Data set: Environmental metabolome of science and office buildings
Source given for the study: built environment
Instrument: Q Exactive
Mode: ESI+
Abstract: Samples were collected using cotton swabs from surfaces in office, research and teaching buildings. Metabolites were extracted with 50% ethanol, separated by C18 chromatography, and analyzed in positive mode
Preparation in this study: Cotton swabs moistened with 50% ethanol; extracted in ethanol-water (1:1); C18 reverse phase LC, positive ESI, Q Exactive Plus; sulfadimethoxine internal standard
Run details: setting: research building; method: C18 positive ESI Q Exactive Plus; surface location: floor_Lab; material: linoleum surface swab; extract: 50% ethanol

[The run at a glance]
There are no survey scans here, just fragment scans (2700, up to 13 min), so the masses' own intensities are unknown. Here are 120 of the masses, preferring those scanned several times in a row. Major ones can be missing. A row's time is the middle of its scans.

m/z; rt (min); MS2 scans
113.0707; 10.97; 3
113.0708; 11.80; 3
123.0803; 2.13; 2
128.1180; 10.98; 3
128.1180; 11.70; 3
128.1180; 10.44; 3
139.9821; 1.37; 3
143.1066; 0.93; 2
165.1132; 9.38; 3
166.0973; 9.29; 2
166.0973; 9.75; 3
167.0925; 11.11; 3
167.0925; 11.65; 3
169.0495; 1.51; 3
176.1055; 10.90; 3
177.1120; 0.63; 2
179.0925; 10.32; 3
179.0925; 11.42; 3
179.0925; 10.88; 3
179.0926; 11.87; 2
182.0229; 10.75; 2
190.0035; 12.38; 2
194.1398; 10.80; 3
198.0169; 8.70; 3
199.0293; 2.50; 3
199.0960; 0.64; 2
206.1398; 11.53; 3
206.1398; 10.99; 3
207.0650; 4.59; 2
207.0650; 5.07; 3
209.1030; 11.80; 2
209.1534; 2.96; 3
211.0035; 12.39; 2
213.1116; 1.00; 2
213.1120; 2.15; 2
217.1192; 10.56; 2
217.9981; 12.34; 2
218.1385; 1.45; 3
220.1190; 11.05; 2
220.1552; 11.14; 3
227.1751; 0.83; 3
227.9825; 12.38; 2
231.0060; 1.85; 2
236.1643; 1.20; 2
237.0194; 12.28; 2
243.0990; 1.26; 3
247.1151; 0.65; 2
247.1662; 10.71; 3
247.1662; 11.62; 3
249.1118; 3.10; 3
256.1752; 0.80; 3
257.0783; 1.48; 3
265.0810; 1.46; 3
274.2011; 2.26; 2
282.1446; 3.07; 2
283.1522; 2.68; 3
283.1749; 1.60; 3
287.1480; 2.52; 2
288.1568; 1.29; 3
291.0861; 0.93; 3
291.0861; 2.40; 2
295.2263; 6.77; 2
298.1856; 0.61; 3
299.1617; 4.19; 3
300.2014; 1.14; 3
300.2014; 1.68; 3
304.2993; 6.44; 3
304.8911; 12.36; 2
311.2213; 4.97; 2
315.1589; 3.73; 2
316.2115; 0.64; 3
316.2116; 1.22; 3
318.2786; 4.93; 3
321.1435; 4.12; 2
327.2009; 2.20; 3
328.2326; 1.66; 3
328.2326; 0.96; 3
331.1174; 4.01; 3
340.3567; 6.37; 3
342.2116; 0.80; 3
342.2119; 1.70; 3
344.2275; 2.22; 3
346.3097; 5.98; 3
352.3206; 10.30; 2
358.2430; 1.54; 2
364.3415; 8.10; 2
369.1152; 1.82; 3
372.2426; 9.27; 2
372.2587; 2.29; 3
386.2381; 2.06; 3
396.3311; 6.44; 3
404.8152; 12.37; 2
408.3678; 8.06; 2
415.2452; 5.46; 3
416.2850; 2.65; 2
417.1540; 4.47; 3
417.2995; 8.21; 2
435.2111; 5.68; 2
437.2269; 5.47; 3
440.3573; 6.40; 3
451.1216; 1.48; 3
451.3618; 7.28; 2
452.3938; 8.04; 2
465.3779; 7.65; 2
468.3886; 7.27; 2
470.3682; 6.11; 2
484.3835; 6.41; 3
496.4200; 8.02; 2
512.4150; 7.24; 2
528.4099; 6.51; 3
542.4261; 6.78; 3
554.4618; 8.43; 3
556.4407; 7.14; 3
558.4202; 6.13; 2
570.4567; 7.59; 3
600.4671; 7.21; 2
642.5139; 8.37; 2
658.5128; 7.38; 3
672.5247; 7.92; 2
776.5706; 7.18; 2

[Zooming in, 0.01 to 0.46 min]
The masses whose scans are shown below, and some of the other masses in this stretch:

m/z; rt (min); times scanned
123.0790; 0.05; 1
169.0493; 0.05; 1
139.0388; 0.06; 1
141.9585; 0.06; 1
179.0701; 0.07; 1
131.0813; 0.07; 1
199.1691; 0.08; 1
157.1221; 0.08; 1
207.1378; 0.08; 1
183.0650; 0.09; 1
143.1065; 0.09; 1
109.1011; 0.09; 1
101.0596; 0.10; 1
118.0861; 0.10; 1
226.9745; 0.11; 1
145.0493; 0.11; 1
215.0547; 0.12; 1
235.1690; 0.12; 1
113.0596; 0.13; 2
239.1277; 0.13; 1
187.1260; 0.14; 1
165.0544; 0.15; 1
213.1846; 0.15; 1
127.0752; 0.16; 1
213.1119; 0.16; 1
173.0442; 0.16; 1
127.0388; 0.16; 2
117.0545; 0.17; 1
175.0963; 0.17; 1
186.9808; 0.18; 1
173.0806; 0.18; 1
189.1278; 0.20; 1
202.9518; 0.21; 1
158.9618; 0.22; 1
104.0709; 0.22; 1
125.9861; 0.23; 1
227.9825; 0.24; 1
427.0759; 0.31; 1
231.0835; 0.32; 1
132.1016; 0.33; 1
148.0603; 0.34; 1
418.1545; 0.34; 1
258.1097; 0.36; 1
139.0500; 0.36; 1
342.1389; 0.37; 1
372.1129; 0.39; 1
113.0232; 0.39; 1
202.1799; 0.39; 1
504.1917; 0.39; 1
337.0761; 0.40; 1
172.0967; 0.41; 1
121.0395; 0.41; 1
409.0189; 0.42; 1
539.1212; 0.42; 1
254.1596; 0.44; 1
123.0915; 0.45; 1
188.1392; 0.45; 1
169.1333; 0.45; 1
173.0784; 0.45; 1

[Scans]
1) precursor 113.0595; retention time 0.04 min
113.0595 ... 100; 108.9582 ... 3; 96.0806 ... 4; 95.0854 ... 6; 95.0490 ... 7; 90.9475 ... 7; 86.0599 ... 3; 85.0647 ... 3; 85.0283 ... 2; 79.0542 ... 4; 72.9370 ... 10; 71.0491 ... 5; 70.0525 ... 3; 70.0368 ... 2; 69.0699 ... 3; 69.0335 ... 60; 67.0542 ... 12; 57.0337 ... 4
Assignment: Composition C6H9O2+; not identified further.
Peaks: 57.0337 C3H5O+ (loss of C3H4O); 67.0542 C5H7+ (loss of CH2O2); 69.0335 C4H5O+ (loss of C2H4O); 69.0699 C5H9+ (loss of CO2); 71.0491 C4H7O+ (loss of C2H2O); 85.0647 C5H9O+ (loss of CO); 95.0490 C6H7O+ (loss of H2O); 113.0595 C6H9O2+ precursor
Possible structures for C6H10O3 [M+H-H2O]+ (probability): (Hydroxyethyl)methacrylate, C=C(C)C(=O)OCCO (14%); none of these (86%)

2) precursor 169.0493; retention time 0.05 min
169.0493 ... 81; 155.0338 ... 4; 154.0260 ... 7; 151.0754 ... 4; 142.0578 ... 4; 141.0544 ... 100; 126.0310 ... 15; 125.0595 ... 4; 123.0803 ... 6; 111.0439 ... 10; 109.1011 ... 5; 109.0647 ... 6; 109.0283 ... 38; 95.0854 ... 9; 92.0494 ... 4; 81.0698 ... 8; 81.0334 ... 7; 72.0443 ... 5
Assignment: C8H9O4+; most likely C8H8O4 as [M+H]+. No structure assigned.
Peaks: 81.0334 C5H5O+ (loss of C3H4O3); 81.0698 C6H9+ (loss of C2O4); 109.0283 C6H5O2+ (loss of C2H4O2); 111.0439 C6H7O2+ (loss of C2H2O2); 125.0595 C7H9O2+ (loss of CO2); 126.0310 C6H6O3+•; 141.0544 C7H9O3+ (loss of CO); 155.0338 C7H7O4+ (loss of CH2); 169.0493 C8H9O4+ precursor

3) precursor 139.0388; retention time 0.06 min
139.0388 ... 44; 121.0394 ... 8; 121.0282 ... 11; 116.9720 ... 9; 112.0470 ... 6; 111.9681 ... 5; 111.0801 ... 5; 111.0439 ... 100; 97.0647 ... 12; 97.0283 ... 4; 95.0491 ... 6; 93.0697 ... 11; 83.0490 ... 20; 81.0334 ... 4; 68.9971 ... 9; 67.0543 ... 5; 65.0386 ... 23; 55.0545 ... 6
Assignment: Composition C7H7O3+; not identified further.
Peaks: 55.0545 C4H7+ (loss of C3O3); 65.0386 C5H5+ (loss of C2H2O3); 67.0543 C5H7+ (loss of C2O3); 68.9971 C3HO2+ (loss of C4H6O); 81.0334 C5H5O+ (loss of C2H2O2); 83.0490 C5H7O+ (loss of C2O2); 95.0491 C6H7O+ (loss of CO2); 97.0283 C5H5O2+ (loss of C2H2O); 111.0439 C6H7O2+ (loss of CO); 121.0282 C7H5O2+ (loss of H2O); 139.0388 C7H7O3+ precursor

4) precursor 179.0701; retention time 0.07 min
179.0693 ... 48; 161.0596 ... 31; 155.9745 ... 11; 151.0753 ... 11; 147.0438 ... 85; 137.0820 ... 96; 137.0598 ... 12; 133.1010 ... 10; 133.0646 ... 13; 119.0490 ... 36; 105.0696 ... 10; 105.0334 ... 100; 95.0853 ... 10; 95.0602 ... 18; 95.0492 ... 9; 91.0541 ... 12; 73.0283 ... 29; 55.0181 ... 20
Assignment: Composition C10H11O3+; not identified further.
Peaks: 55.0181 C3H3O+ (loss of C7H8O2); 73.0283 C3H5O2+ (loss of C7H6O); 91.0541 C7H7+ (loss of C3H4O3); 95.0492 C6H7O+ (loss of C4H4O2); 95.0853 C7H11+ (loss of C3O3); 105.0334 C7H5O+ (loss of C3H6O2); 105.0696 C8H9+ (loss of C2H2O3); 119.0490 C8H7O+ (loss of C2H4O2); 133.0646 C9H9O+ (loss of CH2O2); 137.0598 C8H9O2+ (loss of C2H2O); 147.0438 C9H7O2+ (loss of CH4O); 151.0753 C9H11O2+ (loss of CO); 161.0596 C10H9O2+ (loss of H2O); 179.0693 C10H11O3+ precursor

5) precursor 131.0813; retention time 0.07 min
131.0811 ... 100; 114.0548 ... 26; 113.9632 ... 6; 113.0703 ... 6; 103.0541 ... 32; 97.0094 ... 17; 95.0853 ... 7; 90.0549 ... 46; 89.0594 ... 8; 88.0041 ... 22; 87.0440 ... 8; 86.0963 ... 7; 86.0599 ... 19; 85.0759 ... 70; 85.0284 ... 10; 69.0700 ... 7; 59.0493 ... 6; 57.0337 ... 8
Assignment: Composition C5H11N2O2+; not identified further.
Peaks: 57.0337 C3H5O+ (loss of C2H6N2O); 59.0493 C3H7O+ (loss of C2H4N2O); 85.0284 C4H5O2+ (loss of CH6N2); 85.0759 C4H9N2+ (loss of CH2O2); 86.0599 C4H8NO+ (loss of CH3NO); 87.0440 C4H7O2+ (loss of CH4N2); 89.0594 C4H9O2+ (loss of CH2N2); 90.0549 C3H8NO2+ (loss of C2H3N); 113.0703 C5H9N2O+ (loss of H2O); 114.0548 C5H8NO2+ (loss of NH3); 131.0811 C5H11N2O2+ precursor

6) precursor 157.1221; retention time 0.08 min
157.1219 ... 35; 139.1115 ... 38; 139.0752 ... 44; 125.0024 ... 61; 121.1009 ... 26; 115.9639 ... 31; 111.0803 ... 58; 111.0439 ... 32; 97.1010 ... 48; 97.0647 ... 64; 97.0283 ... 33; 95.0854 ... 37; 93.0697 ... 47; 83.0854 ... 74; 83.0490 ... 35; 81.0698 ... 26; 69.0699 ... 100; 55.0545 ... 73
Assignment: C9H17O2+; most likely C9H16O2 as [M+H]+. No structure assigned.
Peaks: 55.0545 C4H7+ (loss of C5H10O2); 69.0699 C5H9+ (loss of C4H8O2); 81.0698 C6H9+ (loss of C3H8O2); 83.0490 C5H7O+ (loss of C4H10O); 83.0854 C6H11+ (loss of C3H6O2); 93.0697 C7H9+; 95.0854 C7H11+ (loss of C2H6O2); 97.0647 C6H9O+ (loss of C3H8O); 97.1010 C7H13+ (loss of C2H4O2); 111.0803 C7H11O+ (loss of C2H6O); 121.1009 C9H13+ (loss of 2 H2O); 139.1115 C9H15O+ (loss of H2O); 157.1219 C9H17O2+ precursor
Possible structures for C9H16O2 [M+H]+ (probability): Hept-trans-2-en-1-yl acetate, CCCCC=CCOC(C)=O (7%); hex-2-en-1-yl propanoate, CCCC=CCOC(=O)CC (6%); Delta-nonalactone, CCCCC1CCCC(=O)O1 (4%); Allyl hexanoate, C=CCOC(=O)CCCCC (3%); none of these (80%)

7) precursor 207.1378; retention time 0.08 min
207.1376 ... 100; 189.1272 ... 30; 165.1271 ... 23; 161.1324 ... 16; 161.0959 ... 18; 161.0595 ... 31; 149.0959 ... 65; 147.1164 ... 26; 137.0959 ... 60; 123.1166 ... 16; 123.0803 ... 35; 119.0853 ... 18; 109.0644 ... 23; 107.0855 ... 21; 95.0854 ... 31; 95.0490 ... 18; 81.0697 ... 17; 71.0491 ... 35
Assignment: Composition C13H19O2+; not identified further.
Peaks: 71.0491 C4H7O+ (loss of C9H12O); 81.0697 C6H9+ (loss of C7H10O2); 95.0490 C6H7O+ (loss of C7H12O); 95.0854 C7H11+ (loss of C6H8O2); 107.0855 C8H11+ (loss of C5H8O2); 109.0644 C7H9O+ (loss of C6H10O); 119.0853 C9H11+ (loss of C4H8O2); 123.0803 C8H11O+ (loss of C5H8O); 123.1166 C9H15+ (loss of C4H4O2); 137.0959 C9H13O+ (loss of C4H6O); 147.1164 C11H15+ (loss of C2H4O2); 149.0959 C10H13O+ (loss of C3H6O); 161.0959 C11H13O+ (loss of C2H6O); 161.1324 C12H17+ (loss of CH2O2); 165.1271 C11H17O+ (loss of C2H2O); 189.1272 C13H17O+ (loss of H2O); 207.1376 C13H19O2+ precursor

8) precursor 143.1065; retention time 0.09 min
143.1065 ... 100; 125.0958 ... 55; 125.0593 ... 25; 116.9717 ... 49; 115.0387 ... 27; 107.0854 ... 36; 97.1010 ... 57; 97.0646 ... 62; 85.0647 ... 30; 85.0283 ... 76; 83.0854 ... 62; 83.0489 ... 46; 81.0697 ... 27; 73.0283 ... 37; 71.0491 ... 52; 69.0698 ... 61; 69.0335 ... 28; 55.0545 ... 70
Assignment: Composition C8H15O2+; not identified further.
Peaks: 55.0545 C4H7+ (loss of C4H8O2); 69.0335 C4H5O+ (loss of C4H10O); 69.0698 C5H9+ (loss of C3H6O2); 71.0491 C4H7O+ (loss of C4H8O); 73.0283 C3H5O2+ (loss of C5H10); 81.0697 C6H9+ (loss of C2H6O2); 83.0489 C5H7O+ (loss of C3H8O); 83.0854 C6H11+ (loss of C2H4O2); 85.0283 C4H5O2+ (loss of C4H10); 85.0647 C5H9O+ (loss of C3H6O); 97.0646 C6H9O+ (loss of C2H6O); 97.1010 C7H13+ (loss of CH2O2); 107.0854 C8H11+ (loss of 2 H2O); 125.0958 C8H13O+ (loss of H2O); 143.1065 C8H15O2+ precursor

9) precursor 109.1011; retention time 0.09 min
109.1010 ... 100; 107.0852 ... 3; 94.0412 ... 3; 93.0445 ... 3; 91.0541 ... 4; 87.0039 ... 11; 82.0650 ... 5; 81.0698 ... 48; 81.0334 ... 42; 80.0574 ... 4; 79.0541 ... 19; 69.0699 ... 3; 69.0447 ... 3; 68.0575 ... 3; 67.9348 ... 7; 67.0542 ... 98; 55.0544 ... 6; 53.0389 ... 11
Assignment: Composition C8H13+; not identified further.
Peaks: 53.0389 C4H5+ (loss of C4H8); 55.0544 C4H7+ (loss of C4H6); 67.0542 C5H7+ (loss of C3H6); 79.0541 C6H7+ (loss of C2H6); 81.0698 C6H9+ (loss of C2H4); 109.1010 C8H13+ precursor

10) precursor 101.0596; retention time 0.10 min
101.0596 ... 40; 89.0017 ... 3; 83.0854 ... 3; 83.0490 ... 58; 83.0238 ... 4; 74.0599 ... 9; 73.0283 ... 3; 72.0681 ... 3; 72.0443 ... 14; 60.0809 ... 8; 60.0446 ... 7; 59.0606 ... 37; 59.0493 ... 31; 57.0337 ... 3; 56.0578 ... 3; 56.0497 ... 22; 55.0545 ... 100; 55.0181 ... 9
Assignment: C5H9O2+; most likely C5H8O2 as [M+H]+. No structure assigned.
Peaks: 55.0181 C3H3O+ (loss of C2H6O); 55.0545 C4H7+ (loss of CH2O2); 59.0493 C3H7O+ (loss of C2H2O); 83.0490 C5H7O+ (loss of H2O); 101.0596 C5H9O2+ precursor
Possible structures for C5H8O2 [M+H]+ (probability): 5-valerolactone, O=C1CCCCO1 (24%); pent-2-enoic acid, CCC=CC(=O)O (11%); 4-ethyloxetan-2-one, CCC1CC(=O)O1 (3%); Cyclobutanecarboxylic acid, O=C(O)C1CCC1 (3%); none of these (59%)

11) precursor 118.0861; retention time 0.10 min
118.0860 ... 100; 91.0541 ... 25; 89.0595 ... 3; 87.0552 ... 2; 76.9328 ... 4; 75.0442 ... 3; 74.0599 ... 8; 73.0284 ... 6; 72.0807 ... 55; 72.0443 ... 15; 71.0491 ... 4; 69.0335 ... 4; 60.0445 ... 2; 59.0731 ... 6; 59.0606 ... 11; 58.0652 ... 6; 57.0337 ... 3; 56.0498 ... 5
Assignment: Appears at about the same time as scan 10, and together they fit one molecule, C5H8O2, as [M+H]+ there and [M+NH4]+ here. That would make the ion C5H12NO2+.
Peaks: 56.0498 C3H6N+ (loss of C2H6O2); 57.0337 C3H5O+ (loss of C2H7NO); 58.0652 C3H8N+ (loss of C2H4O2); 69.0335 C4H5O+; 71.0491 C4H7O+ (loss of CH5NO); 72.0443 C3H6NO+ (loss of C2H6O); 72.0807 C4H10N+ (loss of CH2O2); 73.0284 C3H5O2+ (loss of C2H7N); 74.0599 C3H8NO+ (loss of C2H4O); 75.0442 C3H7O2+ (loss of C2H5N); 89.0595 C4H9O2+ (loss of CH3N); 118.0860 C5H12NO2+ precursor

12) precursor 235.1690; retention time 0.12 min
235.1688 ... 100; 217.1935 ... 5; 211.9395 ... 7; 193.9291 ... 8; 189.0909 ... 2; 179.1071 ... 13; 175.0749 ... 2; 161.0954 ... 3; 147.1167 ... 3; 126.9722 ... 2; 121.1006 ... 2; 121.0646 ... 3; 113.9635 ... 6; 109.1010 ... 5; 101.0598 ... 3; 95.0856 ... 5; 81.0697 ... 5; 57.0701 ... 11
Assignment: Composition C15H23O2+; not identified further.
Peaks: 57.0701 C4H9+ (loss of C11H14O2); 81.0697 C6H9+ (loss of C9H14O2); 95.0856 C7H11+ (loss of C8H12O2); 101.0598 C5H9O2+ (loss of C10H14); 109.1010 C8H13+ (loss of C7H10O2); 121.0646 C8H9O+ (loss of C7H14O); 121.1006 C9H13+ (loss of C6H10O2); 147.1167 C11H15+ (loss of C4H8O2); 161.0954 C11H13O+ (loss of C4H10O); 179.1071 C11H15O2+ (loss of C4H8); 235.1688 C15H23O2+ precursor

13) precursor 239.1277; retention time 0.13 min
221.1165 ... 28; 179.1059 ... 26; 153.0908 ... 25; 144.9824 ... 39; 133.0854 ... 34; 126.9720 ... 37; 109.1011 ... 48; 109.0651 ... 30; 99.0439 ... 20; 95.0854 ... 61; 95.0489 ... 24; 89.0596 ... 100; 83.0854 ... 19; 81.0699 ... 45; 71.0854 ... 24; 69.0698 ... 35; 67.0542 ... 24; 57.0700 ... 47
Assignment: C13H19O4+; most likely C13H18O4 as [M+H]+. No structure assigned.
Peaks: 57.0700 C4H9+ (loss of C9H10O4); 67.0542 C5H7+ (loss of C8H12O4); 69.0698 C5H9+ (loss of C8H10O4); 71.0854 C5H11+ (loss of C8H8O4); 81.0699 C6H9+ (loss of C7H10O4); 83.0854 C6H11+ (loss of C7H8O4); 89.0596 C4H9O2+ (loss of C9H10O2); 95.0489 C6H7O+ (loss of C7H12O3); 95.0854 C7H11+ (loss of C6H8O4); 99.0439 C5H7O2+ (loss of C8H12O2); 109.0651 C7H9O+ (loss of C6H10O3); 109.1011 C8H13+ (loss of C5H6O4); 133.0854 C6H13O3+ (loss of C7H6O); 153.0908 C9H13O2+ (loss of C4H6O2); 179.1059 C11H15O2+ (loss of C2H4O2); 221.1165 C13H17O3+ (loss of H2O)

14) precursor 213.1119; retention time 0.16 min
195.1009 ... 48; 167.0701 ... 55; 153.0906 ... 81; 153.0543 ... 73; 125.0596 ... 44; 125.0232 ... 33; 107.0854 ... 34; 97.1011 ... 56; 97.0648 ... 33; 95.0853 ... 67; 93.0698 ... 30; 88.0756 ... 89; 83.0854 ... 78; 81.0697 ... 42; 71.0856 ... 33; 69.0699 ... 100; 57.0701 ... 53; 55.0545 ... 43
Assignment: C11H17O4+; most likely C11H16O4 as [M+H]+. No structure assigned.
Peaks: 55.0545 C4H7+ (loss of C7H10O4); 57.0701 C4H9+ (loss of C7H8O4); 69.0699 C5H9+ (loss of C6H8O4); 71.0856 C5H11+ (loss of C6H6O4); 81.0697 C6H9+ (loss of C5H8O4); 83.0854 C6H11+ (loss of C5H6O4); 93.0698 C7H9+ (loss of C4H8O4); 95.0853 C7H11+ (loss of C4H6O4); 97.0648 C6H9O+ (loss of C5H8O3); 97.1011 C7H13+ (loss of C4H4O4); 107.0854 C8H11+ (loss of C3H6O4); 125.0232 C6H5O3+ (loss of C5H12O); 125.0596 C7H9O2+ (loss of C4H8O2); 153.0543 C8H9O3+ (loss of C3H8O); 153.0906 C9H13O2+ (loss of C2H4O2); 167.0701 C9H11O3+ (loss of C2H6O); 195.1009 C11H15O3+ (loss of H2O)

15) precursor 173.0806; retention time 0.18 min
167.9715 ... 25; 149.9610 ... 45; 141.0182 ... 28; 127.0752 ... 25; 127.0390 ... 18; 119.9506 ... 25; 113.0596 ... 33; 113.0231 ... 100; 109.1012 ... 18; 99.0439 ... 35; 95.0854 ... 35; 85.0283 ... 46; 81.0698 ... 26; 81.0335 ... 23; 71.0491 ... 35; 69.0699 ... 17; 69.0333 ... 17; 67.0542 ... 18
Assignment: C8H13O4+; most likely C8H12O4 as [M+H]+. No structure assigned.
Peaks: 67.0542 C5H7+ (loss of C3H6O4); 69.0333 C4H5O+ (loss of C4H8O3); 69.0699 C5H9+ (loss of C3H4O4); 71.0491 C4H7O+ (loss of C4H6O3); 81.0335 C5H5O+ (loss of C3H8O3); 81.0698 C6H9+ (loss of C2H4O4); 85.0283 C4H5O2+ (loss of C4H8O2); 95.0854 C7H11+ (loss of CH2O4); 99.0439 C5H7O2+ (loss of C3H6O2); 113.0231 C5H5O3+ (loss of C3H8O); 113.0596 C6H9O2+ (loss of C2H4O2); 127.0390 C6H7O3+ (loss of C2H6O); 127.0752 C7H11O2+ (loss of CH2O2)

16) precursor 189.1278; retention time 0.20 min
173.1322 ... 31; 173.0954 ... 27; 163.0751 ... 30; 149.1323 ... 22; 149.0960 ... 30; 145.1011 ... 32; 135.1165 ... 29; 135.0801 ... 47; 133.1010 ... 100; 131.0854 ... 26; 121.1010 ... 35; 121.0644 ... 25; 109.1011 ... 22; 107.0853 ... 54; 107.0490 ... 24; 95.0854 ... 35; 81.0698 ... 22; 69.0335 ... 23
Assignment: Best ion formula, uncertain: C13H17O+.
Peaks: 69.0335 C4H5O+ (loss of C9H12); 81.0698 C6H9+ (loss of C7H8O); 95.0854 C7H11+ (loss of C6H6O); 107.0490 C7H7O+ (loss of C6H10); 107.0853 C8H11+ (loss of C5H6O); 109.1011 C8H13+ (loss of C5H4O); 121.0644 C8H9O+ (loss of C5H8); 121.1010 C9H13+ (loss of C4H4O); 131.0854 C10H11+ (loss of C3H6O); 133.1010 C10H13+ (loss of C3H4O); 135.0801 C9H11O+ (loss of C4H6); 135.1165 C10H15+ (loss of C3H2O); 145.1011 C11H13+ (loss of C2H4O); 149.0960 C10H13O+ (loss of C3H4); 173.0954 C12H13O+ (loss of CH4)

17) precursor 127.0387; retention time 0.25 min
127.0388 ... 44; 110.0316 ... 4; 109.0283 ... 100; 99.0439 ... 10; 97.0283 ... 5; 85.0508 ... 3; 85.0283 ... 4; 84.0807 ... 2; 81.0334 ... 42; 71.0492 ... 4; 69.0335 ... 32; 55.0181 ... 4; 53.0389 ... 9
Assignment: Composition C6H7O3+; not identified further.
Peaks: 53.0389 C4H5+ (loss of C2H2O3); 69.0335 C4H5O+ (loss of C2H2O2); 71.0492 C4H7O+ (loss of C2O2); 81.0334 C5H5O+ (loss of CH2O2); 85.0283 C4H5O2+ (loss of C2H2O); 97.0283 C5H5O2+ (loss of CH2O); 99.0439 C5H7O2+ (loss of CO); 109.0283 C6H5O2+ (loss of H2O); 127.0388 C6H7O3+ precursor

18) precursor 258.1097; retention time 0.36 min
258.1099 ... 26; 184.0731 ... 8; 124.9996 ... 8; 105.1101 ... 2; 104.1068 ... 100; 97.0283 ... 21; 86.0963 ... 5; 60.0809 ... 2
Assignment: Glycero-3-phosphocholine, C8H21NO6P, [M]+, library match (level 2). SMILES C[N+](C)(C)CCOP(=O)(O)OCC(O)CO Stereochemistry is not determined.
Peaks: 60.0809 C3H10N+ (loss of C5H11O6P); 86.0963 C5H12N+ (loss of C3H9O6P); 104.1068 C5H14NO+ (loss of C3H7O5P); 124.9996 C2H6O4P+ (loss of C6H15NO2); 184.0731 C5H15NO4P+ (loss of C3H6O2); 258.1099 C8H21NO6P+ precursor

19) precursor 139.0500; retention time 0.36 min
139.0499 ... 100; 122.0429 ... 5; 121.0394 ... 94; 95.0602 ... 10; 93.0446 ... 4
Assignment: Neutral formula C6H6N2O2 ([M+H]+); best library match Urocanic acid, SMILES O=C(O)C=Cc1cnc[nH]1.
Peaks: 93.0446 C5H5N2+ (loss of CH2O2); 95.0602 C5H7N2+ (loss of CO2); 121.0394 C6H5N2O+ (loss of H2O); 139.0499 C6H7N2O2+ precursor

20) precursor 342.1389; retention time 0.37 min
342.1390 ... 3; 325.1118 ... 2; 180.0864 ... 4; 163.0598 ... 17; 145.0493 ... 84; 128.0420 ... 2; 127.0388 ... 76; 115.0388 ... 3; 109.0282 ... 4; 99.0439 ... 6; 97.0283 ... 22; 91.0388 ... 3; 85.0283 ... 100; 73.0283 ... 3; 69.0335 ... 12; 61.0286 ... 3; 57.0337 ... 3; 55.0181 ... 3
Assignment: C12H24NO10+; most likely C12H20O10 as [M+NH4]+. No structure assigned.
Peaks: 69.0335 C4H5O+; 85.0283 C4H5O2+; 97.0283 C5H5O2+; 99.0439 C5H7O2+; 109.0282 C6H5O2+; 127.0388 C6H7O3+; 145.0493 C6H9O4+ (loss of C6H15NO6); 163.0598 C6H11O5+ (loss of C6H13NO5); 180.0864 C6H14NO5+ (loss of C6H10O5); 342.1390 C12H24NO10+ precursor
Possible structures for C12H20O10 [M+NH4]+ (probability): bis-fructose 2',1:2,1'-dianhydride, OCC1OC2(COC3(CO2)OC(CO)C(O)C3O)C(O)C1O (11%); OCC1OC(O)C(O)C(O)C1OC1OC2COC(C2O)C1O (10%); OCC1OC2OCC3(OCC(O)C(O)C3O)OC2C(O)C1O (10%); OCC1OC2OC3C(OC(CO)C(O)C3O)OC2C(O)C1O (10%); OCC1OC2OCC3(OC(CO)C(O)C3O)OC2C(O)C1O (9%); none of these (50%)

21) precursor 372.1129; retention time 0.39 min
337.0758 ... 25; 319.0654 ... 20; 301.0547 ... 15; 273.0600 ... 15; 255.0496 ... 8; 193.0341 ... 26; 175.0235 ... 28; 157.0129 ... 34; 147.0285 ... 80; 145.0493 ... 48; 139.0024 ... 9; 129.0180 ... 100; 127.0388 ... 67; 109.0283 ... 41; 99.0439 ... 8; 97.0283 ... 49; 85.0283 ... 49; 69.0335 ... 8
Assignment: C12H22NO12+; most likely C12H18O12 as [M+NH4]+. No structure assigned.
Peaks: 69.0335 C4H5O+; 85.0283 C4H5O2+; 97.0283 C5H5O2+; 99.0439 C5H7O2+; 109.0283 C6H5O2+; 127.0388 C6H7O3+; 129.0180 C5H5O4+; 145.0493 C6H9O4+; 147.0285 C5H7O5+; 157.0129 C6H5O5+; 175.0235 C6H7O6+ (loss of C6H15NO6); 193.0341 C6H9O7+ (loss of C6H13NO5); 255.0496 C11H11O7+; 273.0600 C11H13O8+; 301.0547 C12H13O9+; 319.0654 C12H15O10+ (loss of 2 H2O + NH3); 337.0758 C12H17O11+ (loss of H2O + NH3)
Possible structures for C12H18O12 [M+NH4]+ (probability): O=CC(O)C(O)C(O)C(O)COC(=O)CC(O)(CC(=O)O)C(=O)O (8%); O=C(O)CC(O)(CC(=O)OCC1OC(O)C(O)C(O)C1O)C(=O)O (in silico) (3%); none of these (89%)

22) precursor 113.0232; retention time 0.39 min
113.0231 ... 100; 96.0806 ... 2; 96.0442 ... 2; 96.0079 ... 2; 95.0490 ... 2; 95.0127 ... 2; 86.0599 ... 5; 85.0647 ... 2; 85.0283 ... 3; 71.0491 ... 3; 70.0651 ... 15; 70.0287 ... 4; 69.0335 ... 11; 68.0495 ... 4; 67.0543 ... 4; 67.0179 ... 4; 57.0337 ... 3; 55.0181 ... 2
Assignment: Losses from the precursor: H2O to 95.0127, CO to 85.0283, CO2 to 69.0335, CH2O2 to 67.0179. Fragments with one fitting formula: 95.0127 C5H3O2+, 85.0283 C4H5O2+, 69.0335 C4H5O+, 67.0179 C4H3O+, 57.0337 C3H5O+, 55.0181 C3H3O+.

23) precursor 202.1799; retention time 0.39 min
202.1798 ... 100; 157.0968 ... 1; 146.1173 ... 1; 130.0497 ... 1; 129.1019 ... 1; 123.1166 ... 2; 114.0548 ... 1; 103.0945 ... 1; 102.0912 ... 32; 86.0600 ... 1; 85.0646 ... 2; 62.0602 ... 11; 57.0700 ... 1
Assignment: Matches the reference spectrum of 4-Hydroxy-1-(2-hydroxyethyl)-2,2,6,6-tetramethylpiperidine. Formula C11H23NO2, ion [M+H]+, structure CC1(C)CC(O)CC(C)(C)N1CCO.
Peaks: 62.0602 C2H8NO+ (loss of C9H16O); 85.0646 C5H9O+ (loss of C6H15NO); 102.0912 C5H12NO+ (loss of C6H12O); 123.1166 C9H15+; 146.1173 C7H16NO2+ (loss of C4H8); 202.1798 C11H24NO2+ precursor

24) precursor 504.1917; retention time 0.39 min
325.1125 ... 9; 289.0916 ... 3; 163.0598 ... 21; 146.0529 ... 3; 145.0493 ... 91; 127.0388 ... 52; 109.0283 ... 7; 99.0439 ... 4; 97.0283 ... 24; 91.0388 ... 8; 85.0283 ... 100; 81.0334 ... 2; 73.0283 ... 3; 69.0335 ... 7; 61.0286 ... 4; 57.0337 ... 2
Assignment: C18H34NO15+; most likely C18H30O15 as [M+NH4]+. No structure assigned.
Peaks: 61.0286 C2H5O2+; 69.0335 C4H5O+; 85.0283 C4H5O2+; 91.0388 C3H7O3+; 97.0283 C5H5O2+; 109.0283 C6H5O2+; 127.0388 C6H7O3+; 145.0493 C6H9O4+; 163.0598 C6H11O5+; 325.1125 C12H21O10+ (loss of C6H13NO5)

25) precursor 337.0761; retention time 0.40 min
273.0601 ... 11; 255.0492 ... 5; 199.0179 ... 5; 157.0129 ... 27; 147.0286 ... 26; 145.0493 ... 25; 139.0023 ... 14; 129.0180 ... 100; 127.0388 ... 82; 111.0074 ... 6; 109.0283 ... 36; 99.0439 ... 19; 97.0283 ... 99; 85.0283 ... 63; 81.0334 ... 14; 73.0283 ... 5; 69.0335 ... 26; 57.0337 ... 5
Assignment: Comes out with scan 21, and the two masses fit one molecule, C12H18O12, as [M+NH4]+ there and [M+H-H2O]+ here. The ion is then C12H17O11+.
Peaks: 57.0337 C3H5O+; 69.0335 C4H5O+; 73.0283 C3H5O2+; 81.0334 C5H5O+; 85.0283 C4H5O2+; 97.0283 C5H5O2+; 99.0439 C5H7O2+; 109.0283 C6H5O2+; 111.0074 C5H3O3+; 127.0388 C6H7O3+; 129.0180 C5H5O4+; 145.0493 C6H9O4+ (loss of C6H8O7); 147.0286 C5H7O5+ (loss of C7H10O6); 157.0129 C6H5O5+ (loss of C6H12O6); 255.0492 C11H11O7+; 273.0601 C11H13O8+ (loss of CH2O2 + H2O)

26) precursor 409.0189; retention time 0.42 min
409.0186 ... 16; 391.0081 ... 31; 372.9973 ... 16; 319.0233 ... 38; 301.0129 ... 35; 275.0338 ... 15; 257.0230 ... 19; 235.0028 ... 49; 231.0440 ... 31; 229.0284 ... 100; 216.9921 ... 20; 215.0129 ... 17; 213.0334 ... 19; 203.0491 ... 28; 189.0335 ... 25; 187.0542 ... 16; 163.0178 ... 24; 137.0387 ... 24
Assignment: Likely metal adduct ion.

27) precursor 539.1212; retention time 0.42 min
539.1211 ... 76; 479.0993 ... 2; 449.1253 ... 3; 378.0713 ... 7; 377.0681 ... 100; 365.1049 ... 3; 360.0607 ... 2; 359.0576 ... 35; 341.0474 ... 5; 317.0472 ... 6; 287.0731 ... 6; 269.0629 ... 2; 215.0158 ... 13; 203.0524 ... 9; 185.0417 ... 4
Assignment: C18H28NaO17+; most likely C18H28O17 as [M+Na]+. No structure assigned.
Peaks: 185.0417 C6H10NaO5+; 203.0524 C6H12NaO6+; 215.0158 C6H8NaO7+; 287.0731 C10H16NaO8+; 317.0472 C10H14NaO10+; 341.0474 C12H14NaO10+ (loss of C6H14O7); 359.0576 C12H16NaO11+ (loss of C6H12O6); 377.0681 C12H18NaO12+ (loss of C6H10O5); 539.1211 C18H28NaO17+ precursor
Possible structures for C18H28O17 [M+Na]+ (probability): O=C(O)CC(O)(CC(=O)OCC1(OC2OC(CO)C(O)C(O)C2O)OC(CO)C(O)C1O)C(=O)O (16%); O=C(O)CC(O)(CC(=O)OCC1OC(OC2(CO)OC(CO)C(O)C2O)C(O)C(O)C1O)C(=O)O (14%); O=C(O)CC(O)(CC(=O)OC1C(O)C(CO)OC1(CO)OC1OC(CO)C(O)C(O)C1O)C(=O)O (4%); O=C(O)CC(O)(CC(=O)OC1C(OC2C(CO)OC(O)C(O)C2O)OC(CO)C(O)C1O)C(=O)O (4%); none of these (62%)

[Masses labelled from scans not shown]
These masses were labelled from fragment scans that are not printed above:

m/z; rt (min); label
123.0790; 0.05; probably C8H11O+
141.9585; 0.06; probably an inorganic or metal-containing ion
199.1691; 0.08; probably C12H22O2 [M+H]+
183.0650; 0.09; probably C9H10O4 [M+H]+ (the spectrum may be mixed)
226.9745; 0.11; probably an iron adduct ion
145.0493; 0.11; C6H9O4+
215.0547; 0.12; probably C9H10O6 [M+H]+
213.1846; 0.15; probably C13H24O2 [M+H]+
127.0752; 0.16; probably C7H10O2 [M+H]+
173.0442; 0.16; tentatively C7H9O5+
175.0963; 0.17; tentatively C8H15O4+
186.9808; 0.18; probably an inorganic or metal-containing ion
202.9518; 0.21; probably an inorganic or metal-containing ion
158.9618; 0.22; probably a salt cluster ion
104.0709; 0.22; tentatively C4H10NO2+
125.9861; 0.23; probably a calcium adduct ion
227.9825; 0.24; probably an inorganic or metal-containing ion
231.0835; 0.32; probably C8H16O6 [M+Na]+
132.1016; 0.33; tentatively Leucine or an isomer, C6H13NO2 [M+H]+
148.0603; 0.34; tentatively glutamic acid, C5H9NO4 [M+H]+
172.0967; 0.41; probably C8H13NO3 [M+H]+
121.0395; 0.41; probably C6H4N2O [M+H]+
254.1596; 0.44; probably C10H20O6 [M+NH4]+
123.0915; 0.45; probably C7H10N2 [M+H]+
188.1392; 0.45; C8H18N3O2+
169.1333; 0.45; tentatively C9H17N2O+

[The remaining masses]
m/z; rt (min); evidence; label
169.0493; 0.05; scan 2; probably C8H8O4 [M+H]+
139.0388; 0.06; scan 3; C7H7O3+
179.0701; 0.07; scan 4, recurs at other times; C10H11O3+ (perhaps background, or a peak's tail)
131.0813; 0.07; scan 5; C5H11N2O2+
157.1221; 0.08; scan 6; probably C9H16O2 [M+H]+
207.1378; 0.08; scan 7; C13H19O2+
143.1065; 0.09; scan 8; C8H15O2+
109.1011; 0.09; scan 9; C8H13+
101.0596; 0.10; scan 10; probably C5H8O2 [M+H]+
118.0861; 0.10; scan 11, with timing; probably [M+NH4]+ of the molecule that gives 101.0596 (C5H8O2)
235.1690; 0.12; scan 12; C15H23O2+
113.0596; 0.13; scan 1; C6H9O2+
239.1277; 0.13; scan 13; probably C13H18O4 [M+H]+
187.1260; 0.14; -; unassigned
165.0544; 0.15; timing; probably [M+H-H2O]+ of the molecule that gives 183.0650 (C9H10O4)
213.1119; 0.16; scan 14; probably C11H16O4 [M+H]+
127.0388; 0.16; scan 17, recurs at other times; C6H7O3+ (perhaps background, or a peak's tail)
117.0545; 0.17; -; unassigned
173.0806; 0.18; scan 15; probably C8H12O4 [M+H]+
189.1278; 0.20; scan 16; tentatively C13H17O+
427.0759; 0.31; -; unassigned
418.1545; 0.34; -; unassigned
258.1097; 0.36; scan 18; putatively Glycero-3-phosphocholine, C8H21NO6P [M]+
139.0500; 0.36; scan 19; putatively Urocanic acid, C6H6N2O2 [M+H]+
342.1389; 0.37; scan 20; probably C12H20O10 [M+NH4]+
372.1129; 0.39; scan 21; probably C12H18O12 [M+NH4]+
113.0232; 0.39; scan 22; unassigned
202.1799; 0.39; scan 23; putatively 4-Hydroxy-1-(2-hydroxyethyl)-2,2,6,6-tetramethylpiperidine, C11H23NO2 [M+H]+, usually a lab contaminant
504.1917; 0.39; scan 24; probably C18H30O15 [M+NH4]+
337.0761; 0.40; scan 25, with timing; probably [M+H-H2O]+ of the molecule that gives 372.1129 (C12H18O12)
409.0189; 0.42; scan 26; probably a metal adduct ion
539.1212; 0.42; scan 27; probably C18H28O17 [M+Na]+
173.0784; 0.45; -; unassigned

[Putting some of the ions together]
- At 0.09 min, 2 masses probably come from one molecule, C9H10O4: 183.0650 [M+H]+ and 165.0544 [M+H-H2O]+.
- At 0.10 min, 2 masses probably come from one molecule, C5H8O2: 101.0596 [M+H]+ and 118.0861 [M+NH4]+.
- At 0.39 min, 2 masses probably come from one molecule, C12H18O12: 372.1129 [M+NH4]+ and 337.0761 [M+H-H2O]+.